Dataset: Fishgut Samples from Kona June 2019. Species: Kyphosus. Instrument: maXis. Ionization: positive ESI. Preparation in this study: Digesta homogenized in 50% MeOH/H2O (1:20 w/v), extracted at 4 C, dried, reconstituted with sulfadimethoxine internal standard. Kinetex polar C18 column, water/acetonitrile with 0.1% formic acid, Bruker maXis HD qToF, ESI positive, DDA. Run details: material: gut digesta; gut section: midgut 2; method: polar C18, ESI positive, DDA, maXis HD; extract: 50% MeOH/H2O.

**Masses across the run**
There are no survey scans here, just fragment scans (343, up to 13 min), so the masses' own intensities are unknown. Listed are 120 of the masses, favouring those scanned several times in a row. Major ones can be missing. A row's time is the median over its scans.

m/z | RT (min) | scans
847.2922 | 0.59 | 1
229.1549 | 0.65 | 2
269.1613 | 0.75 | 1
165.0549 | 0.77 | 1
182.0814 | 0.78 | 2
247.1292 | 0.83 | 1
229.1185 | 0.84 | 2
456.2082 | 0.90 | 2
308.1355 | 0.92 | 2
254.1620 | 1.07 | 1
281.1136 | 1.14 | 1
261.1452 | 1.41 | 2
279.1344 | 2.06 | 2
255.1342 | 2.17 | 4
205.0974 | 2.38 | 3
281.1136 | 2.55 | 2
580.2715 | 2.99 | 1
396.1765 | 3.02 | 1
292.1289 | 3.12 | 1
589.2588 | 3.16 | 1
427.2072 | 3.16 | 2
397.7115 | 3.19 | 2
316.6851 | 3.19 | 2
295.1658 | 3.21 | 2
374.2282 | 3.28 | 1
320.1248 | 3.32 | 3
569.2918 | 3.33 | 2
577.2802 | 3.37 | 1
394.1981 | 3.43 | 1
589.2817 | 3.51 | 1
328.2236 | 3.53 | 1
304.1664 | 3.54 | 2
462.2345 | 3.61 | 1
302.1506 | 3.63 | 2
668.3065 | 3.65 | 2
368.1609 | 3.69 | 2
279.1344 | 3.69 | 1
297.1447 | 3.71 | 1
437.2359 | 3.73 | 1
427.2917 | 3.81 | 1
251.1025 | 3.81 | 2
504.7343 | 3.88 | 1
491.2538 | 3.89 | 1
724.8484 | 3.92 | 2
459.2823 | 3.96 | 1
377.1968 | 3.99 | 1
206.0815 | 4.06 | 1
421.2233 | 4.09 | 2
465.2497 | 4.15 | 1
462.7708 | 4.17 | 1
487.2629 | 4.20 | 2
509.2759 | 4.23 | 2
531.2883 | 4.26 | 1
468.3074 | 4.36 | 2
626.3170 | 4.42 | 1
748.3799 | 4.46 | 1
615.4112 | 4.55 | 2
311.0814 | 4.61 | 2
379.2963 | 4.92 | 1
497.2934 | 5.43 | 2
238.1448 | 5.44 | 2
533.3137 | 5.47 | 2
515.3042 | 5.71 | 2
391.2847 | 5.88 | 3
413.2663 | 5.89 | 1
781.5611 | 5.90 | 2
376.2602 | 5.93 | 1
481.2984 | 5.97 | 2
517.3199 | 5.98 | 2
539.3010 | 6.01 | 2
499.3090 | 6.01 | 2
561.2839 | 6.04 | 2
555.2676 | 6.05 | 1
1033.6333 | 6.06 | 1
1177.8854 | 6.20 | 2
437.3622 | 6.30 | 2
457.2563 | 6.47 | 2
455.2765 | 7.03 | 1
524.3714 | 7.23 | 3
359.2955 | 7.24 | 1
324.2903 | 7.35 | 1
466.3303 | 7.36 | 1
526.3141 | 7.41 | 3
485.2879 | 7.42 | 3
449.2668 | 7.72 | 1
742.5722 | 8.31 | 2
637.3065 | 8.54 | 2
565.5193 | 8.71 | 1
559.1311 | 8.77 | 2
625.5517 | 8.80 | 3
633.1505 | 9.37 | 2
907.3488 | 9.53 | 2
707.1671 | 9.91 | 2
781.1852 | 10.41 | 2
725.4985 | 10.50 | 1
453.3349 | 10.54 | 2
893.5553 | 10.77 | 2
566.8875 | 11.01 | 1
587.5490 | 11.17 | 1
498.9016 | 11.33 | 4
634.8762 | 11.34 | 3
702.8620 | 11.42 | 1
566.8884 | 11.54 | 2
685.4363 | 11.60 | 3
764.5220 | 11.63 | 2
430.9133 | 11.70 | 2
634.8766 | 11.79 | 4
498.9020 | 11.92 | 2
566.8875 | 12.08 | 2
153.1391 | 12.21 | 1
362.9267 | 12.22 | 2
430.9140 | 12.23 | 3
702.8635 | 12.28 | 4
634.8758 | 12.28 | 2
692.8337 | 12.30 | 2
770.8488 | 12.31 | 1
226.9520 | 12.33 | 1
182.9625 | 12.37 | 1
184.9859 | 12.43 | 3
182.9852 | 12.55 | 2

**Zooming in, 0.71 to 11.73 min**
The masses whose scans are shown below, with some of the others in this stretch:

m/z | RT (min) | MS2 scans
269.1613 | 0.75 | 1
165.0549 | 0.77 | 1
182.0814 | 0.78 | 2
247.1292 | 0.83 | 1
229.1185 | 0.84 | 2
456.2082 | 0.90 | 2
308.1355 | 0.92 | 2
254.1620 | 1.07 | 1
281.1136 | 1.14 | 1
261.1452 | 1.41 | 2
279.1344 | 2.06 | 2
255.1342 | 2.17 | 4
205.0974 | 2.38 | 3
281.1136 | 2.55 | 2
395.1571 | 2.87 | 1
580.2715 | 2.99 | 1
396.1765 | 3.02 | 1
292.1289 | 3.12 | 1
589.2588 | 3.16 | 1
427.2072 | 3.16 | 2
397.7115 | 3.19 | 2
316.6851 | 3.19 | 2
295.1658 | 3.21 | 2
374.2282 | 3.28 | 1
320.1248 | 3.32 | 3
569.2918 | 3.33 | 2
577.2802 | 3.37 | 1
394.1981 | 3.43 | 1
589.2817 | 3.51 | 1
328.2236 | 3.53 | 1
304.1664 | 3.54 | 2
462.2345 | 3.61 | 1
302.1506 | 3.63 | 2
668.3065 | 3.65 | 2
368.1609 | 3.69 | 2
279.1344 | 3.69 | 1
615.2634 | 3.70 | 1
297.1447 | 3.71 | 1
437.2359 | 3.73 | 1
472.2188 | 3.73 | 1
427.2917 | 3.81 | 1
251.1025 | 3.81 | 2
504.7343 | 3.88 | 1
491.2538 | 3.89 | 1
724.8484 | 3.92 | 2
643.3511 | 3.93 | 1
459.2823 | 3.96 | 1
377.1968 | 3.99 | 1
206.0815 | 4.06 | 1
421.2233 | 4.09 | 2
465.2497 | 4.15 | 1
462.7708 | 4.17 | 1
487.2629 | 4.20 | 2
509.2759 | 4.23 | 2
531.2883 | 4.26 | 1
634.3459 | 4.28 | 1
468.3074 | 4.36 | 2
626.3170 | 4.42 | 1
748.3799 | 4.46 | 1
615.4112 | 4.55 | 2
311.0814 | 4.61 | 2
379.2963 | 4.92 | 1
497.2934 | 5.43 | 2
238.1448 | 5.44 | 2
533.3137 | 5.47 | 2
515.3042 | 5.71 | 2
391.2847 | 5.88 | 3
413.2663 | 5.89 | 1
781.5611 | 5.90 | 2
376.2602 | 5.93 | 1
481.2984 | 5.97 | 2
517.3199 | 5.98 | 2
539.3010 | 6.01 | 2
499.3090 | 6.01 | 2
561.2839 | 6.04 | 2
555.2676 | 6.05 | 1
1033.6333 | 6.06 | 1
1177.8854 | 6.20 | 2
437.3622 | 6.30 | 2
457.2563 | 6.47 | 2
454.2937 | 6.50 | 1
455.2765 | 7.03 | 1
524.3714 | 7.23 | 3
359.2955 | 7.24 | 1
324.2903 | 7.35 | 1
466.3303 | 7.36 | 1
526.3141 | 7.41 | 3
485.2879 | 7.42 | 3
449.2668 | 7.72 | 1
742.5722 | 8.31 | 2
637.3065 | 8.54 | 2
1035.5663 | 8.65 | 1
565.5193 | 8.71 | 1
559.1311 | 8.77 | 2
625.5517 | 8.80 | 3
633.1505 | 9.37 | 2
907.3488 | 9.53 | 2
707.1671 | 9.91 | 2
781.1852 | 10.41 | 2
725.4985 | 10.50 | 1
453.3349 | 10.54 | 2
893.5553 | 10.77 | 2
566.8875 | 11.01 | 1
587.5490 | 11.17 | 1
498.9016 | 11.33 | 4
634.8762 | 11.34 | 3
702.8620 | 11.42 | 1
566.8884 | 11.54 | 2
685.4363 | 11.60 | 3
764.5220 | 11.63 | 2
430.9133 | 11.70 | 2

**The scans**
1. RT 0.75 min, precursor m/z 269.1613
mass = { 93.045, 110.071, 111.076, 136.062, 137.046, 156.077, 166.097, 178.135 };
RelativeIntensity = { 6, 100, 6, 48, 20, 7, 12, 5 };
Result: C12H21N4O3+; most likely C12H20N4O3 as [M+H]+. No structure assigned. (p = 0.86).
Peaks: m/z 166.097 C8H12N3O+ | m/z 156.077 C6H10N3O2+ | m/z 137.046 C5H5N4O+ | m/z 110.071 C5H8N3+ | m/z 93.045 C5H5N2+

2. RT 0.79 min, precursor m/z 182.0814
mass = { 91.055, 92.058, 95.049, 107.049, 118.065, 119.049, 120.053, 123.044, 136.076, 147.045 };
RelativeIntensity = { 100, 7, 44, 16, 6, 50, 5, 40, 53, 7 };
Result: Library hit: Tyrosine; C9H11NO3; [M+H]+; NC(Cc1ccc(O)cc1)C(=O)O.
Peaks: m/z 147.045 C9H7O2+ | m/z 136.076 C8H10NO+ tyrosine immonium | m/z 123.044 C7H7O2+ | m/z 119.049 C8H7O+ | m/z 118.065 C8H8N+ | m/z 107.049 C7H7O+ hydroxybenzyl | m/z 95.049 C6H7O+ | m/z 91.055 C7H7+ benzyl/tropylium

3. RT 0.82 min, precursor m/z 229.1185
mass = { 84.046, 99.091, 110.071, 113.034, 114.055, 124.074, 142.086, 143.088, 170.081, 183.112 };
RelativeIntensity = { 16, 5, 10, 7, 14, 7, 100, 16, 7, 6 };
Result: Ion formula C10H17N2O4+; adduct and structure open. Another ion of the same compound would help confirm this. (p = 0.91).
Peaks: m/z 170.081 C8H12NO3+ | m/z 142.086 C7H12NO2+ | m/z 114.055 C5H8NO2+ | m/z 113.034 C4H5N2O2+ | m/z 99.091 C5H11N2+

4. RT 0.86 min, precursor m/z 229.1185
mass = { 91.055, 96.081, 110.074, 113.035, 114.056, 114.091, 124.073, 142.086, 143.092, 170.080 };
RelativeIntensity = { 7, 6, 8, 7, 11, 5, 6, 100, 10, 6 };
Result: C10H17N2O4+; most likely C10H16N2O4 as [M+H]+. No structure assigned. (p = 0.83).
Peaks: m/z 142.086 C7H12NO2+ | m/z 114.091 C6H12NO+ | m/z 114.056 C5H8NO2+ | m/z 113.035 C4H5N2O2+ | m/z 96.081 C6H10N+ | m/z 91.055 C7H7+

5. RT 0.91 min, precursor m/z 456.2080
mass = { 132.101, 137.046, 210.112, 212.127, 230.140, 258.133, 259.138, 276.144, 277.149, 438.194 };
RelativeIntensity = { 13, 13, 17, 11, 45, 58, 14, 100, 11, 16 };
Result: C18H34NO12+; most likely C18H33NO12 as [M+H]+. No structure assigned. (p = 0.96).
Peaks: m/z 276.144 C12H22NO6+ | m/z 258.133 C12H20NO5+ | m/z 230.140 C11H20NO4+ | m/z 210.112 C11H16NO3+ | m/z 137.046 C4H9O5+ | m/z 132.101 C6H14NO2+
Chance of each structure for C18H33NO12 [M+H]+: CC(C)CC(NCC1(O)OCC(O)C(OC2OC(CO)C(O)C(O)C2O)C1O)C(=O)O 0.23 | CC(C)CC(NCC1(O)OC(CO)C(OC2OC(CO)C(O)C(O)C2O)C1O)C(=O)O 0.13 | something else 0.64

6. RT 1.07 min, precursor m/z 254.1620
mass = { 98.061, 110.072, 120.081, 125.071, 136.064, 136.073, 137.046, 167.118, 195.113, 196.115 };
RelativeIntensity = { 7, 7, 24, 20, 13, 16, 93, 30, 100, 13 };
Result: C11H20N5O2+; most likely C11H19N5O2 as [M+H]+. No structure assigned. This scan alone may not settle the call. (p = 0.84).
Peaks: m/z 195.113 C10H15N2O2+ | m/z 167.118 C9H15N2O+ | m/z 137.046 C5H5N4O+ | m/z 136.064 C7H8N2O+• | m/z 125.071 C6H9N2O+ | m/z 120.081 C8H10N+ | m/z 110.072 C5H8N3+ | m/z 98.061 C5H8NO+
Chance of each structure for C11H19N5O2 [M+H]+: Verpacamide A, NC(N)=NCCCC1NC(=O)C2CCCN2C1=O 0.41 | something else 0.59

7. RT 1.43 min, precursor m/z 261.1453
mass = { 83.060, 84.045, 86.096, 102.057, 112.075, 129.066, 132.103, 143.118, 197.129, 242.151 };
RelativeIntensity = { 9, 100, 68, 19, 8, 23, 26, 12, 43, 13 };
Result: C11H21N2O5+; most likely C11H20N2O5 as [M+H]+. No structure assigned. (p = 0.96).
Peaks: m/z 197.129 C10H17N2O2+ | m/z 143.118 C7H15N2O+ | m/z 132.103 C6H14NO2+ | m/z 129.066 C5H9N2O2+ | m/z 86.096 C5H12N+ | m/z 84.045 C4H6NO+ | m/z 83.060 C4H7N2+
Chance of each structure for C11H20N2O5 [M+H]+: Glu-Leu, CC(C)CC(NC(=O)C(N)CCC(=O)O)C(=O)O 0.50 | glutamylisoleucine, CCC(C)C(NC(=O)C(N)CCC(=O)O)C(=O)O 0.04 | something else 0.46

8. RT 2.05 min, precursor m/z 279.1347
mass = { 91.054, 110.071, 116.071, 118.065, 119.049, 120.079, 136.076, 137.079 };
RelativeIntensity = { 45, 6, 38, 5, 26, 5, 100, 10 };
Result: [M+H]+ of C14H18N2O4: tyrosyl-proline, NC(Cc1ccc(O)cc1)C(=O)N1CCCC1C(=O)O, or an isomer much like it. (p = 0.95). Likely class: Carboxylic acids and derivatives.
Peaks: m/z 136.076 C8H10NO+ | m/z 119.049 C8H7O+ | m/z 118.065 C8H8N+ | m/z 116.071 C5H10NO2+ | m/z 91.054 C7H7+

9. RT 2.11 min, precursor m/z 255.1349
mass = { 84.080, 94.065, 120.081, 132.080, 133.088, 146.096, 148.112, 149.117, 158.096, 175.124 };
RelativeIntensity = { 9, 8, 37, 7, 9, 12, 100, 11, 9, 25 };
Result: C12H19N2O4+; most likely C12H18N2O4 as [M+H]+. No structure assigned. (p = 0.91).
Peaks: m/z 175.124 C11H15N2+ | m/z 148.112 C10H14N+ | m/z 146.096 C10H12N+ | m/z 120.081 C8H10N+ | m/z 94.065 C6H8N+ | m/z 84.080 C5H10N+

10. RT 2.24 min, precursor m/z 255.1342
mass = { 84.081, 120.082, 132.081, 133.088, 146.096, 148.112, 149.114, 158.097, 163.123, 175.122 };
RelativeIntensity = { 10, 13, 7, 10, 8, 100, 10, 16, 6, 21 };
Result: C12H19N2O4+; most likely C12H18N2O4 as [M+H]+. No structure assigned. (p = 0.90).
Peaks: m/z 163.123 C10H15N2+ | m/z 158.097 C11H12N+ | m/z 148.112 C10H14N+ | m/z 146.096 C10H12N+ | m/z 133.088 C9H11N+• | m/z 132.081 C9H10N+ | m/z 120.082 C8H10N+ | m/z 84.081 C5H10N+

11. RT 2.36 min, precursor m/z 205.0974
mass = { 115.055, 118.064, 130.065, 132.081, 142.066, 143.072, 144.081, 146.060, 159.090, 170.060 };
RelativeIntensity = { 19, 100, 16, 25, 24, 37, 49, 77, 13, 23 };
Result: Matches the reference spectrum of Tryptophan. Formula C11H12N2O2, ion [M+H]+, structure NC(Cc1c[nH]c2ccccc12)C(=O)O. Stereochemistry is not determined.
Peaks: m/z 170.060 C11H8NO+ | m/z 146.060 C9H8NO+ | m/z 144.081 C10H10N+ | m/z 143.072 C10H9N+• | m/z 142.066 C10H8N+ | m/z 132.081 C9H10N+ | m/z 130.065 C9H8N+ indolylmethyl (quinolinium) | m/z 118.064 C8H8N+ | m/z 115.055 C9H7+

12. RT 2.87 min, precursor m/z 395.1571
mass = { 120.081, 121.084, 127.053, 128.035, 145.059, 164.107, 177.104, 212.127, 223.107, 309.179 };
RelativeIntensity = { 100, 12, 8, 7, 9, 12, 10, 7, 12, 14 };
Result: Small ions: 128.035 C5H6NO3+, 120.081 C8H10N+. Often a marker: 120.081 (phenylalanine immonium); isomers are possible.

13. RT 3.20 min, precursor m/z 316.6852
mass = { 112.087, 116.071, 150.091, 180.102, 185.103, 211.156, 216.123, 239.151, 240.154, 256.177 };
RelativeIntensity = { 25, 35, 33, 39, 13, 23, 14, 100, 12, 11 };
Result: Small ions: 116.071 C5H10NO2+, 112.087 C5H10N3+.

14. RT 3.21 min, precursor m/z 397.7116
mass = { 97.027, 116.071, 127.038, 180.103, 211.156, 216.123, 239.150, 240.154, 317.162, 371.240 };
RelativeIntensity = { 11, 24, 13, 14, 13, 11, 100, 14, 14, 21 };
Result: Small ions: 116.071 C5H10NO2+.

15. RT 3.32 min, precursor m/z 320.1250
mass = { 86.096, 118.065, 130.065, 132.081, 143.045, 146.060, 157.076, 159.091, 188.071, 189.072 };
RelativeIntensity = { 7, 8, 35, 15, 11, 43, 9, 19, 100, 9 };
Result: [M+H]+ of C15H17N3O5; a weak lead is aspartyltryptophan, NC(CC(=O)O)C(=O)NC(Cc1c[nH]c2ccccc12)C(=O)O or something close to it. (p = 0.60).
Peaks: m/z 188.071 C11H10NO2+ | m/z 159.091 C10H11N2+ | m/z 157.076 C10H9N2+ | m/z 146.060 C9H8NO+ | m/z 143.045 C5H7N2O3+ | m/z 132.081 C9H10N+ | m/z 130.065 C9H8N+ | m/z 118.065 C8H8N+

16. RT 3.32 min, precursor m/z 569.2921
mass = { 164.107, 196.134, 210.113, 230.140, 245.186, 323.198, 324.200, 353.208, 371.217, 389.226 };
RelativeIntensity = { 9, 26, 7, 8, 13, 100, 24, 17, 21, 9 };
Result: Precursor loses C12H20O10 to 245.186. Small ions: 164.107 C10H14NO+.

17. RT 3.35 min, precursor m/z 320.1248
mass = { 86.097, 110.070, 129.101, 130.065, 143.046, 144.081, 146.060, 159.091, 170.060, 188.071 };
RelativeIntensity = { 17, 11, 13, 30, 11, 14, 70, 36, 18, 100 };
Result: [M+H]+ of C15H17N3O5; a weak lead is aspartyltryptophan, NC(CC(=O)O)C(=O)NC(Cc1c[nH]c2ccccc12)C(=O)O or something close to it. (p = 0.59). Likely class: Carboxylic acids and derivatives.
Peaks: m/z 188.071 C11H10NO2+ | m/z 170.060 C11H8NO+ | m/z 159.091 C10H11N2+ | m/z 146.060 C9H8NO+ | m/z 144.081 C10H10N+ | m/z 143.046 C5H7N2O3+ | m/z 130.065 C9H8N+ | m/z 110.070 C5H8N3+ | m/z 86.097 C5H12N+

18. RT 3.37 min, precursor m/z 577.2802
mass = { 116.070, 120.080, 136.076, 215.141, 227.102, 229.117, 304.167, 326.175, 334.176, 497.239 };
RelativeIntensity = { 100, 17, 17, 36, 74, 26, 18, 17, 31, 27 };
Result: Small ions: 136.076 C8H10NO+, 120.080 C8H10N+, 116.070 C5H10NO2+. Often a marker: 136.076 (tyrosine immonium), 120.080 (phenylalanine immonium); isomers are possible.

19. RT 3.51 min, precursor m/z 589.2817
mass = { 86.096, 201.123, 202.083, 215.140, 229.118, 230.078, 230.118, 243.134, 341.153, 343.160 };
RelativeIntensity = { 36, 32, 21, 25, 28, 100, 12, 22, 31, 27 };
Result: Small ions: 86.096 C5H12N+.

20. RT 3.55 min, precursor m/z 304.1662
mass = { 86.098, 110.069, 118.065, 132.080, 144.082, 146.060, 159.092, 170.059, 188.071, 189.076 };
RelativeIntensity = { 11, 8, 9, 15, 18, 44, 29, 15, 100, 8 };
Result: [M+H]+ of C16H21N3O3; a weak lead is Val-trp, CC(C)C(N)C(=O)NC(Cc1c[nH]c2ccccc12)C(=O)O or something close to it. (p = 0.62).
Peaks: m/z 188.071 C11H10NO2+ | m/z 159.092 C10H11N2+ | m/z 146.060 C9H8NO+ | m/z 144.082 C10H10N+ | m/z 132.080 C9H10N+ | m/z 118.065 C8H8N+

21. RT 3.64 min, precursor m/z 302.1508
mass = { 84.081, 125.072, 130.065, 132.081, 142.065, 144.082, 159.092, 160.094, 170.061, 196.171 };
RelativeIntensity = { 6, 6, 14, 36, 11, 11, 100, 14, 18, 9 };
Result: [M+H]+ of C16H19N3O3; probably trp-pro, NC(Cc1c[nH]c2ccccc12)C(=O)N1CCCC1C(=O)O or a near isomer. (p = 0.84).
Peaks: m/z 170.061 C11H8NO+ | m/z 159.092 C10H11N2+ | m/z 144.082 C10H10N+ | m/z 142.065 C10H8N+ | m/z 132.081 C9H10N+ | m/z 130.065 C9H8N+ | m/z 125.072 C6H9N2O+ | m/z 84.081 C5H10N+

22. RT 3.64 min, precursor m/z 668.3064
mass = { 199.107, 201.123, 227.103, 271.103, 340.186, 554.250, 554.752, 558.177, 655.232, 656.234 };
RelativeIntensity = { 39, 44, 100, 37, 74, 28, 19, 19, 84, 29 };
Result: No annotation.

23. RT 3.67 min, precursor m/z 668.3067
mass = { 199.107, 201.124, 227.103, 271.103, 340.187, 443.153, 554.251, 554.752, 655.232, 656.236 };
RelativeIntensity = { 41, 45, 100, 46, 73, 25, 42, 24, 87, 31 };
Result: Unknown.

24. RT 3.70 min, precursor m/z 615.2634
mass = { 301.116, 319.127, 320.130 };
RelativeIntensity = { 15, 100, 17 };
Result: C28H40N4NaO10+; most likely C14H20N2O5 as [2M+Na]+. No structure assigned. Another ion of the same compound would help confirm this. (p = 0.82)

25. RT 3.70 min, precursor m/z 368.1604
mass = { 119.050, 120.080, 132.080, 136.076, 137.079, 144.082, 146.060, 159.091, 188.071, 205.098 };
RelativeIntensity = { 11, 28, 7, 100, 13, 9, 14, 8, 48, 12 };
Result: [M+H]+ of C20H21N3O4; probably YW dipeptide, NC(Cc1ccc(O)cc1)C(=O)NC(Cc1c[nH]c2ccccc12)C(=O)O or a near isomer. (p = 0.73).
Peaks: m/z 205.098 C11H13N2O2+ | m/z 188.071 C11H10NO2+ | m/z 159.091 C10H11N2+ | m/z 146.060 C9H8NO+ | m/z 144.082 C10H10N+ | m/z 136.076 C8H10NO+ | m/z 120.080 C8H10N+ | m/z 119.050 C8H7O+

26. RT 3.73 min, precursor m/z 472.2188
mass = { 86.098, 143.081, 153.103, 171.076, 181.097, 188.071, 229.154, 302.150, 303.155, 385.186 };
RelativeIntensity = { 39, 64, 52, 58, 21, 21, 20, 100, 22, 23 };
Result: Tentative composition C23H30N5O6+. (p = 0.56).
Peaks: m/z 385.186 C20H25N4O4+ | m/z 302.150 C16H20N3O3+ | m/z 188.071 C11H10NO2+ | m/z 181.097 C9H13N2O2+ | m/z 171.076 C7H11N2O3+ | m/z 153.103 C8H13N2O+ | m/z 143.081 C6H11N2O2+ | m/z 86.098 C5H12N+
Chance of each structure for C23H29N5O6 [M+H]+: NCC(=O)N1CC(O)CC1C(=O)N1CCCC1C(=O)NC(Cc1c[nH]c2ccccc12)C(=O)O (in silico) 0.12 | something else 0.88

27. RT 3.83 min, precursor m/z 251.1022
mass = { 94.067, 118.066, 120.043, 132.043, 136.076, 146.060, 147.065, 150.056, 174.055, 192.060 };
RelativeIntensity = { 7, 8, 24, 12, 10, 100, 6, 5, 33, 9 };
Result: Tentatively 2-acetamido-4-(2-aminophenyl)-4-oxobutanoic acid, CC(=O)NC(CC(=O)c1ccccc1N)C(=O)O (C12H14N2O4, [M+H]+). (p = 0.64). Likely class: Organooxygen compounds.
Peaks: m/z 174.055 C10H8NO2+ | m/z 146.060 C9H8NO+ | m/z 136.076 C8H10NO+ | m/z 118.066 C8H8N+
Chance of each structure for C12H14N2O4 [M+H]+: 2-acetamido-4-(2-aminophenyl)-4-oxobutanoic acid, CC(=O)NC(CC(=O)c1ccccc1N)C(=O)O 0.64 | something else 0.36

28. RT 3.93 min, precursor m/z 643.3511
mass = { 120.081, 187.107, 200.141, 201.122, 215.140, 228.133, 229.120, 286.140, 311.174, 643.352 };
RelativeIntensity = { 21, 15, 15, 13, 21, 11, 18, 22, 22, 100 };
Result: Small ions: 120.081 C8H10N+. Often a marker: 120.081 (phenylalanine immonium); isomers are possible.

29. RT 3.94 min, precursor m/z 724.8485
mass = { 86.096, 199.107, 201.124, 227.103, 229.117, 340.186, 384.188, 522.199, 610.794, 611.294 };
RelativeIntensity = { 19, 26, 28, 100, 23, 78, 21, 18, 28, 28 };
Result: Small ions: 86.096 C5H12N+. Often a marker: 86.096 (leucine or isoleucine immonium); isomers are possible.

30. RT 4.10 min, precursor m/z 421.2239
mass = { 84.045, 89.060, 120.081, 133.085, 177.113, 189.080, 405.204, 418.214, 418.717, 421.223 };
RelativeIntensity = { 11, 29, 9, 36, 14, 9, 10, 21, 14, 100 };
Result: Small ions: 120.081 C8H10N+, 89.060 C4H9O2+, 84.045 C4H6NO+. Often a marker: 120.081 (phenylalanine immonium), 89.060 (polyethylene glycol unit), 84.045 (glutamate or glutamine fragment); isomers are possible.

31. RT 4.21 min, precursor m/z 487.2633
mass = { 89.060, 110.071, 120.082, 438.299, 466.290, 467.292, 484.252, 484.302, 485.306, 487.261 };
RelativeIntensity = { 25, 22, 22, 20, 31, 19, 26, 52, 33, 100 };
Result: Small ions: 120.082 C8H10N+, 110.071 C5H8N3+, 89.060 C4H9O2+. Often a marker: 120.082 (phenylalanine immonium), 110.071 (histidine immonium), 89.060 (polyethylene glycol unit); isomers are possible.

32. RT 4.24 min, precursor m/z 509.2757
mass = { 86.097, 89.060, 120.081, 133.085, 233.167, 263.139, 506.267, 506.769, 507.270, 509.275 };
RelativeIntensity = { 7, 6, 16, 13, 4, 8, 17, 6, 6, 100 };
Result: Small ions: 120.081 C8H10N+, 89.060 C4H9O2+. Often a marker: 120.081 (phenylalanine immonium), 89.060 (polyethylene glycol unit); isomers are possible.

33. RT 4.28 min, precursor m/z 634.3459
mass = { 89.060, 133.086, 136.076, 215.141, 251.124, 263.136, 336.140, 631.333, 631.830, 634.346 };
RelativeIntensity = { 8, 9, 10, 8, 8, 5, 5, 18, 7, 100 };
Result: Small ions: 136.076 C8H10NO+, 133.086 C6H13O3+, 89.060 C4H9O2+. Often a marker: 136.076 (tyrosine immonium), 133.086 (polyethylene glycol unit), 89.060 (polyethylene glycol unit); isomers are possible.

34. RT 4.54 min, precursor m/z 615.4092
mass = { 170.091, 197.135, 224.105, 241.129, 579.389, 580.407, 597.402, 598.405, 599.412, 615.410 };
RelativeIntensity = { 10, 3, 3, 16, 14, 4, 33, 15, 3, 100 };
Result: Tentatively CC(CCC(=O)O)C1CCC2C3C(O)CC4CC(NCCC(=O)NC(Cc5cncn5C)C(=O)O)CCC4(C)C3CCC12C (C34H54N4O6, [M+H]+). (p = 0.54).
Peaks: m/z 615.410 C34H55N4O6+ (precursor) | m/z 597.402 C34H53N4O5+ | m/z 579.389 C34H51N4O4+
Chance of each structure for C34H54N4O6 [M+H]+: CC(CCC(=O)O)C1CCC2C3C(O)CC4CC(NCCC(=O)NC(Cc5cncn5C)C(=O)O)CCC4(C)C3CCC12C 0.54 | CC(CCC(=O)NCCC(=O)NC(Cc1cncn1C)C(=O)O)C1CCC2C3CCC4CC(O)CCC4(C)C3CC(O)C12C (in silico) 0.06 | something else 0.40

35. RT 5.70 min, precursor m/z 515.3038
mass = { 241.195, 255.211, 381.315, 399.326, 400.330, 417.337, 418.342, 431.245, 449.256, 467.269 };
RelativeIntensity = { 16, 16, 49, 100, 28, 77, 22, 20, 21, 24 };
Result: C27H47O7S+; most likely C27H46O7S as [M+H]+. No structure assigned.

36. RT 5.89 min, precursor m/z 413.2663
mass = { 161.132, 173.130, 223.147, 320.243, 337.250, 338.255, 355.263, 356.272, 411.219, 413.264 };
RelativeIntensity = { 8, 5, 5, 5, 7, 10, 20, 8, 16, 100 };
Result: [M+Na]+ of C24H38O4; a weak lead is 3a,7k-chenodeoxy-cholic-acid, CC(CCC(=O)O)C1CCC2C3C(=O)CC4CC(O)CCC4(C)C3CCC12C or something close to it. (p = 0.54).
Peaks: m/z 413.264 C24H38NaO4+ (precursor) | m/z 356.272 C24H36O2+• | m/z 337.250 C22H34NaO+ | m/z 161.132 C12H17+
Chance of each structure for C24H38O4 [M+Na]+: 3a,7k-chenodeoxy-cholic-acid, CC(CCC(=O)O)C1CCC2C3C(=O)CC4CC(O)CCC4(C)C3CCC12C 0.48 | 12-Ketolithocholic acid, CC(CCC(=O)O)C1CCC2C3CCC4CC(O)CCC4(C)C3CC(=O)C12C 0.09 | 12alpha-hydroxy-3-oxo-5beta-cholan-24-oate, CC(CCC(=O)O)C1CCC2C3CCC4CC(=O)CCC4(C)C3CC(O)C12C 0.06 | CC(CCC(=O)O)C1CCC2C3CC(=O)C4CC(O)CCC4(C)C3CCC12C 0.04 | 7alpha-hydroxy-3-oxo-5beta-cholan-24-oate, CC(CCC(=O)O)C1CCC2C3C(O)CC4CC(=O)CCC4(C)C3CCC12C 0.04 | something else 0.29

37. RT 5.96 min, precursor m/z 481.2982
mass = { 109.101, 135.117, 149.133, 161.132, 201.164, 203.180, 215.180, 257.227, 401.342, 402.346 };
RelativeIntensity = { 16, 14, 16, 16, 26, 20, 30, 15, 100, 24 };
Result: C27H45O5S+; most likely C27H48O7S as [M+H-2H2O]+. No structure assigned. (p = 0.82). Likely class: Steroids and steroid derivatives.
Peaks: m/z 401.342 C27H45O2+ | m/z 257.227 C19H29+ | m/z 215.180 C16H23+ | m/z 203.180 C15H23+ | m/z 201.164 C15H21+ | m/z 161.132 C12H17+ | m/z 149.133 C11H17+ | m/z 135.117 C10H15+ | m/z 109.101 C8H13+

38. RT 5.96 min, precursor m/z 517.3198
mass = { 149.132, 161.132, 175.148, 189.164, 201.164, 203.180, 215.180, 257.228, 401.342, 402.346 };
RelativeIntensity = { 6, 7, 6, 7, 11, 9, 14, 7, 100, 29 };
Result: Appears at about the same time as scan 37, and the two masses fit one molecule, C27H48O7S, as [M+H-2H2O]+ there and [M+H]+ here. So this ion is probably C27H49O7S+.

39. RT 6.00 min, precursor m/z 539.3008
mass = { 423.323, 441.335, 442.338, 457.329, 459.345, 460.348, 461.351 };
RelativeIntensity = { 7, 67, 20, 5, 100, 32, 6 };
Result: C27H48NaO7S+; most likely C27H48O7S as [M+Na]+. No structure assigned. (p = 0.87).
Peaks: m/z 459.345 C27H48NaO4+ | m/z 457.329 C27H46NaO4+ | m/z 441.335 C27H46NaO3+

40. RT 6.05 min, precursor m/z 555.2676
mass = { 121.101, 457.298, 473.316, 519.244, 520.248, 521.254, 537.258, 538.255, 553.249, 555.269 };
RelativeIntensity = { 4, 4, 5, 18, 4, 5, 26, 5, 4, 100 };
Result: Precursor loses H2O to 537.258. Small ions: 121.101 C9H13+.

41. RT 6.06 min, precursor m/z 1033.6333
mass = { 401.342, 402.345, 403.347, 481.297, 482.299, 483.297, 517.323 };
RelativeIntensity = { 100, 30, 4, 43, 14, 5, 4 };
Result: Tentative composition C54H97O14S2+. (p = 0.74). Likely class: Steroids and steroid derivatives.
Peaks: m/z 517.323 C23H49O12+ | m/z 401.342 C27H45O2+

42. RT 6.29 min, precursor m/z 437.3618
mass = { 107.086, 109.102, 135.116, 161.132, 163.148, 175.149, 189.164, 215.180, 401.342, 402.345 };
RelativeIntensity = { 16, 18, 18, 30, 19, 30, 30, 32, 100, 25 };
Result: [M+H]+ of C27H48O4; a weak lead is CC(CCCC(CO)CO)C1CCC2C3C(O)CC4CC(O)CCC4(C)C3CCC12C or something close to it. (p = 0.52).
Peaks: m/z 401.342 C27H45O2+ | m/z 215.180 C16H23+ | m/z 189.164 C14H21+ | m/z 175.149 C13H19+ | m/z 163.148 C12H19+ | m/z 161.132 C12H17+ | m/z 135.116 C10H15+ | m/z 109.102 C8H13+ | m/z 107.086 C8H11+
Chance of each structure for C27H48O4 [M+H]+: CC(CCCC(CO)CO)C1CCC2C3C(O)CC4CC(O)CCC4(C)C3CCC12C 0.26 | something else 0.74

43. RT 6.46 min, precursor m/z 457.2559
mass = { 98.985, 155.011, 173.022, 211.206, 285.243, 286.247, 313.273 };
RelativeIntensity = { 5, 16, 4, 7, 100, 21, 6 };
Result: A weak lead: LPG 14:0, C20H41O9P, [M+H]+. (p = 0.68).
Peaks: m/z 313.273 C19H37O3+ | m/z 285.243 C17H33O3+ | m/z 211.206 C14H27O+ | m/z 173.022 C3H10O6P+ | m/z 155.011 C3H8O5P+ | m/z 98.985 H4O4P+

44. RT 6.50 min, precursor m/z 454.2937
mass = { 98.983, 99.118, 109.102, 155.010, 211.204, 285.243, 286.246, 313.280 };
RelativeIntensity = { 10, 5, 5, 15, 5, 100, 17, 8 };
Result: Tentative composition C21H45NO7P+. (p = 0.86).
Peaks: m/z 285.243 C17H33O3+ | m/z 155.010 C3H8O5P+ | m/z 109.102 C8H13+ | m/z 99.118 C7H15+

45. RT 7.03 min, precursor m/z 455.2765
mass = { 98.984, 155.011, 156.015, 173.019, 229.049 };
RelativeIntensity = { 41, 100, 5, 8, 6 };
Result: C21H44O8P+; most likely C21H43O8P as [M+H]+. No structure assigned. (p = 0.74). Likely class: Glycerophospholipids.
Peaks: m/z 229.049 C6H14O7P+ | m/z 155.011 C3H8O5P+ | m/z 98.984 H4O4P+

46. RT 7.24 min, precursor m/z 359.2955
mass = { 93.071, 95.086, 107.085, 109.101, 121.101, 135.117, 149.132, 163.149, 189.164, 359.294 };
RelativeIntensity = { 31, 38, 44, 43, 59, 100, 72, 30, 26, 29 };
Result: Tentatively Lithocholic acid, CC(CCC(=O)O)C1CCC2C3CCC4CC(O)CCC4(C)C3CCC12C (C24H40O3, [M+H-H2O]+). (p = 0.60). Likely class: Steroids and steroid derivatives.
Peaks: m/z 359.294 C24H39O2+ (precursor) | m/z 189.164 C14H21+ | m/z 163.149 C12H19+ | m/z 149.132 C11H17+ | m/z 135.117 C10H15+ | m/z 121.101 C9H13+ | m/z 109.101 C8H13+ | m/z 107.085 C8H11+ | m/z 95.086 C7H11+ | m/z 93.071 C7H9+
Chance of each structure for C24H40O3 [M+H-H2O]+: Lithocholic acid, CC(CCC(=O)O)C1CCC2C3CCC4CC(O)CCC4(C)C3CCC12C 0.60 | CC(CCC(=O)O)C1CCC2C3CCC4CCCC(O)C4(C)C3CCC12C 0.04 | 7alpha-Hydroxy-5beta-cholan-24-oic Acid, CC(CCC(=O)O)C1CCC2C3C(O)CC4CCCCC4(C)C3CCC12C 0.03 | something else 0.33

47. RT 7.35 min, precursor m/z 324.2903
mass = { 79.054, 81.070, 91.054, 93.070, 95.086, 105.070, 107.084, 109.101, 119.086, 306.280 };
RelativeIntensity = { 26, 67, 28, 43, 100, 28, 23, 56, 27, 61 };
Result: C20H38NO2+; most likely C20H37NO2 as [M+H]+. No structure assigned. (p = 0.97).
Peaks: m/z 306.280 C20H36NO+ | m/z 119.086 C9H11+ | m/z 109.101 C8H13+ | m/z 105.070 C8H9+ | m/z 95.086 C7H11+ | m/z 93.070 C7H9+ | m/z 91.054 C7H7+ | m/z 81.070 C6H9+ | m/z 79.054 C6H7+

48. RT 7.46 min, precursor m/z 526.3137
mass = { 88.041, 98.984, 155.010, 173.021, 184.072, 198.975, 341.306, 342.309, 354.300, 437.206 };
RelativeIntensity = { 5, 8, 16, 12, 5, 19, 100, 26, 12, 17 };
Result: A weak lead: LPS 18:0, C24H48NO9P, [M+H]+. (p = 0.52).
Peaks: m/z 354.300 C21H40NO3+ | m/z 341.306 C21H41O3+ | m/z 173.021 C3H10O6P+ | m/z 155.010 C3H8O5P+ | m/z 98.984 H4O4P+

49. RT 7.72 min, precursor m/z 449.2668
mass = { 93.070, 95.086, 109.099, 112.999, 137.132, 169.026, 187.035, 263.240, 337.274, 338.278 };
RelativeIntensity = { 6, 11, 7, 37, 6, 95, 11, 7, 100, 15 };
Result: C22H42O7P+; most likely C22H41O7P as [M+H]+. No structure assigned. (p = 0.84). Likely class: Glycerophospholipids.
Peaks: m/z 337.274 C21H37O3+ | m/z 169.026 C4H10O5P+ | m/z 137.132 C10H17+ | m/z 112.999 CH6O4P+ | m/z 95.086 C7H11+ | m/z 93.070 C7H9+
Chance of each structure for C22H41O7P [M+H]+: CCCCCC=CCC=CCCCCCCCC(=O)OCC(O)COP(=O)(O)OC 0.46 | CCCCCC=CCC=CCCCCCCCC(=O)OC(CO)COP(=O)(O)OC (in silico) 0.06 | something else 0.48

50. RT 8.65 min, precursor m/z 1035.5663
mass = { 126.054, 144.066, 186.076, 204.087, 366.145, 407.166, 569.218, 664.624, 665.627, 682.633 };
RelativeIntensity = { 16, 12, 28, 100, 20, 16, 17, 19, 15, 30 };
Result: Small ions: 144.066 C6H10NO3+.

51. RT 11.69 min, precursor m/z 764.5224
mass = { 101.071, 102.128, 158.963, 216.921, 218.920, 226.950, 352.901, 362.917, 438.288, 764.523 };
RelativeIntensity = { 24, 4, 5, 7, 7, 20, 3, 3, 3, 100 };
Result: Small ions: 102.128 C6H16N+, 101.071 C4H9N2O+.

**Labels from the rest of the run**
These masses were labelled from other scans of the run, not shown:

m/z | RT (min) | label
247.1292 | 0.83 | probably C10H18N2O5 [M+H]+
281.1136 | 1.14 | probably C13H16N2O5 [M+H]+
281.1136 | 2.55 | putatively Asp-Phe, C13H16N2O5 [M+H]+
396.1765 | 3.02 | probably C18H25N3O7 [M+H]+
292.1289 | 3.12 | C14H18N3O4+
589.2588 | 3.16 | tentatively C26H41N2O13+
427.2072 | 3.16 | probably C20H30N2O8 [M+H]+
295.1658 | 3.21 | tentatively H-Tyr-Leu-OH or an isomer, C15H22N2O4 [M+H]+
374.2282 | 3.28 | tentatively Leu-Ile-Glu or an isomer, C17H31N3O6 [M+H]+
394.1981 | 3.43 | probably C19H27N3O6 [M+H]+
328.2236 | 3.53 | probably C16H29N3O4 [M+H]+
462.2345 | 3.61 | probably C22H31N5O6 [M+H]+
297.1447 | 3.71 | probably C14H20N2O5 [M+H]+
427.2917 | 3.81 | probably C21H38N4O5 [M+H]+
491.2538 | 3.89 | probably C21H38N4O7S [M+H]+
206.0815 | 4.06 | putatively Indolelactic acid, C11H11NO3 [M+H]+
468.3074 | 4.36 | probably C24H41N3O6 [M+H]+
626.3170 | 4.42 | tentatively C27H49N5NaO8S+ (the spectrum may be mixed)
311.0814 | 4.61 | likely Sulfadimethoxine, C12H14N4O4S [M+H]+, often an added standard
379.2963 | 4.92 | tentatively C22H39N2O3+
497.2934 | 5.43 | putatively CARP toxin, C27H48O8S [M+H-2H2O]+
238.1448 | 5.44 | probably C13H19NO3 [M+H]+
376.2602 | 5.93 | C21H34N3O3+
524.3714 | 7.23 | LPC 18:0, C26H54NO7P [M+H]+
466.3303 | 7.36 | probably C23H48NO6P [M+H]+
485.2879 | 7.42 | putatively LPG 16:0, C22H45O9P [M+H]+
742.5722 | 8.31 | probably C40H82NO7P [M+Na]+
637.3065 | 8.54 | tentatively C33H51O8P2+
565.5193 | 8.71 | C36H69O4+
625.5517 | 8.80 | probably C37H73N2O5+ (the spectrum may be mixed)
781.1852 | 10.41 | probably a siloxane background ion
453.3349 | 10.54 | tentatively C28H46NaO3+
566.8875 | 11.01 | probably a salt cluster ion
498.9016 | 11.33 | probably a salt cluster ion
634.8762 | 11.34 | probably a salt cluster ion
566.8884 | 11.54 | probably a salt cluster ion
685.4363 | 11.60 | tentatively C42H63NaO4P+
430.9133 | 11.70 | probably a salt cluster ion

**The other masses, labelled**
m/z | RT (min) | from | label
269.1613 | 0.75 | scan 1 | probably C12H20N4O3 [M+H]+
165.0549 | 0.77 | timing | probably [M+H-NH3]+ of the molecule that gives 182.0814 (putatively Tyrosine)
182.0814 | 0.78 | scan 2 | putatively Tyrosine, C9H11NO3 [M+H]+
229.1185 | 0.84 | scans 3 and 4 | probably C10H16N2O4 [M+H]+
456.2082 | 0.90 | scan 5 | probably C18H33NO12 [M+H]+
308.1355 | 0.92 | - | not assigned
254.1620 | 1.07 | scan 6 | probably C11H19N5O2 [M+H]+
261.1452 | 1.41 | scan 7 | probably C11H20N2O5 [M+H]+
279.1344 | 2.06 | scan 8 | tyrosyl-proline or an isomer, C14H18N2O4 [M+H]+
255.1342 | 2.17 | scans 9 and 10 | probably C12H18N2O4 [M+H]+
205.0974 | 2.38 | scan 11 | putatively Tryptophan, C11H12N2O2 [M+H]+
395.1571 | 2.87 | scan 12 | not assigned
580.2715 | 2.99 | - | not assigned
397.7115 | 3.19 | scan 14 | not assigned
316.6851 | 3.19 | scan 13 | not assigned
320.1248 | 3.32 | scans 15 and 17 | tentatively aspartyltryptophan or an isomer, C15H17N3O5 [M+H]+
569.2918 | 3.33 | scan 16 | not assigned
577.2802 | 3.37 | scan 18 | not assigned
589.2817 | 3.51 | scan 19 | not assigned
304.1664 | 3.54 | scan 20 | tentatively Val-trp or an isomer, C16H21N3O3 [M+H]+
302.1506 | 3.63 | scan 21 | likely trp-pro or an isomer, C16H19N3O3 [M+H]+
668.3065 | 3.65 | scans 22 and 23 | not assigned
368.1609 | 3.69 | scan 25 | likely YW dipeptide or an isomer, C20H21N3O4 [M+H]+
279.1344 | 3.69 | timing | probably [M+H-H2O]+ of the molecule that gives 297.1447 (C14H20N2O5)
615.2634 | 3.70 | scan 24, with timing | probably [2M+Na]+ of the molecule that gives 297.1447 (C14H20N2O5)
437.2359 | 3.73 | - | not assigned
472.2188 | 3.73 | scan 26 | tentatively C23H30N5O6+
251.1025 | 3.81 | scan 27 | tentatively 2-acetamido-4-(2-aminophenyl)-4-oxobutanoic acid, C12H14N2O4 [M+H]+
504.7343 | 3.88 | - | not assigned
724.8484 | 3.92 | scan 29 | not assigned
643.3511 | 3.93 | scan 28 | not assigned
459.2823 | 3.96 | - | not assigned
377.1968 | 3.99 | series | probably a PEG-type polymer or detergent, in a series 44.026 Da apart in neutral mass
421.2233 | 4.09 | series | probably a PEG-type polymer or detergent, in a series 44.026 Da apart in neutral mass
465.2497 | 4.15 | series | probably a PEG-type polymer or detergent, in a series 44.026 Da apart in neutral mass
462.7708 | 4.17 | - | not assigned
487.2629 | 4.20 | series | probably a PEG-type polymer or detergent, in a series 44.026 Da apart in neutral mass
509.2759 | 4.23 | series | probably a PEG-type polymer or detergent, in a series 44.026 Da apart in neutral mass
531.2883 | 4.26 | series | probably a PEG-type polymer or detergent, in a series 44.026 Da apart in neutral mass
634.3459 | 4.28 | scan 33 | not assigned
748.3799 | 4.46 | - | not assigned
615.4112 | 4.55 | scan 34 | tentatively CC(CCC(=O)O)C1CCC2C3C(O)CC4CC(NCCC(=O)NC(Cc5cncn5C)C(=O)O)CCC4(C)C3CCC12C, C34H54N4O6 [M+H]+
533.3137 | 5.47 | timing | probably [M+H]+ of the molecule that gives 497.2934 (putatively CARP toxin)
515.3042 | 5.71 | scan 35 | probably C27H46O7S [M+H]+
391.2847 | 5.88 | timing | probably [M+H]+ of the molecule that gives 413.2663 (tentatively 3a,7k-chenodeoxy-cholic-acid or an isomer)
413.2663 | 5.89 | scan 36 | tentatively 3a,7k-chenodeoxy-cholic-acid or an isomer, C24H38O4 [M+Na]+
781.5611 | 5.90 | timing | probably [2M+H]+ of the molecule that gives 413.2663 (tentatively 3a,7k-chenodeoxy-cholic-acid or an isomer)
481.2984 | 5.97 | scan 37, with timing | probably [M+H-2H2O]+ of the molecule that gives 517.3199 (C27H48O7S)
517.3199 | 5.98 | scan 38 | probably C27H48O7S [M+H]+
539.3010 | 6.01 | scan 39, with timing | probably [M+Na]+ of the molecule that gives 517.3199 (C27H48O7S)
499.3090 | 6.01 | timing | probably [M+H-H2O]+ of the molecule that gives 517.3199 (C27H48O7S)
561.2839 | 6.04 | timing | probably [M+2Na-H]+ of the molecule that gives 517.3199 (C27H48O7S)
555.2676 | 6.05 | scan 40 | not assigned
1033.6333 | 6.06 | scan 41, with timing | probably [2M+H]+ of the molecule that gives 517.3199 (C27H48O7S)
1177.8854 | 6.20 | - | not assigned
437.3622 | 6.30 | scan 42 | tentatively CC(CCCC(CO)CO)C1CCC2C3C(O)CC4CC(O)CCC4(C)C3CCC12C or an isomer, C27H48O4 [M+H]+
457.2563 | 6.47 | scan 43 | tentatively LPG 14:0, C20H41O9P [M+H]+
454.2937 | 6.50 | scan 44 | tentatively C21H45NO7P+
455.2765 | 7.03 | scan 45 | probably C21H43O8P [M+H]+
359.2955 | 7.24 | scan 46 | tentatively Lithocholic acid, C24H40O3 [M+H-H2O]+
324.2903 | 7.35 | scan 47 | probably C20H37NO2 [M+H]+
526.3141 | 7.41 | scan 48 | tentatively LPS 18:0, C24H48NO9P [M+H]+
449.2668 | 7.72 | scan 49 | probably C22H41O7P [M+H]+
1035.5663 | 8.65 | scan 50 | not assigned
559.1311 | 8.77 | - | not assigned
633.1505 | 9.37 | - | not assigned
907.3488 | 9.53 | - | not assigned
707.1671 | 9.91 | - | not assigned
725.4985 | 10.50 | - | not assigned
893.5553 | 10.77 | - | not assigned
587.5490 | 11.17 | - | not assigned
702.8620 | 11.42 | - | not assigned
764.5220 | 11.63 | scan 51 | not assigned

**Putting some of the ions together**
- At 0.78 min, 2 masses probably come from one molecule, putatively Tyrosine (C9H11NO3): 182.0814 [M+H]+ and 165.0549 [M+H-NH3]+.
- At 3.71 min, 3 masses probably come from one molecule, C14H20N2O5: 297.1447 [M+H]+, 279.1344 [M+H-H2O]+ and 615.2634 [2M+Na]+.
- At 5.43 min, 2 masses probably come from one molecule, putatively CARP toxin (C27H48O8S): 497.2934 [M+H-2H2O]+ and 533.3137 [M+H]+.
- At 5.89 min, 3 masses probably come from one molecule, tentatively 3a,7k-chenodeoxy-cholic-acid or an isomer (C24H38O4): 413.2663 [M+Na]+, 391.2847 [M+H]+ and 781.5611 [2M+H]+.
- At 5.98 min, 6 masses probably come from one molecule, C27H48O7S: 517.3199 [M+H]+, 539.3010 [M+Na]+, 499.3090 [M+H-H2O]+, 481.2984 [M+H-2H2O]+, 561.2839 [M+2Na-H]+ and 1033.6333 [2M+H]+.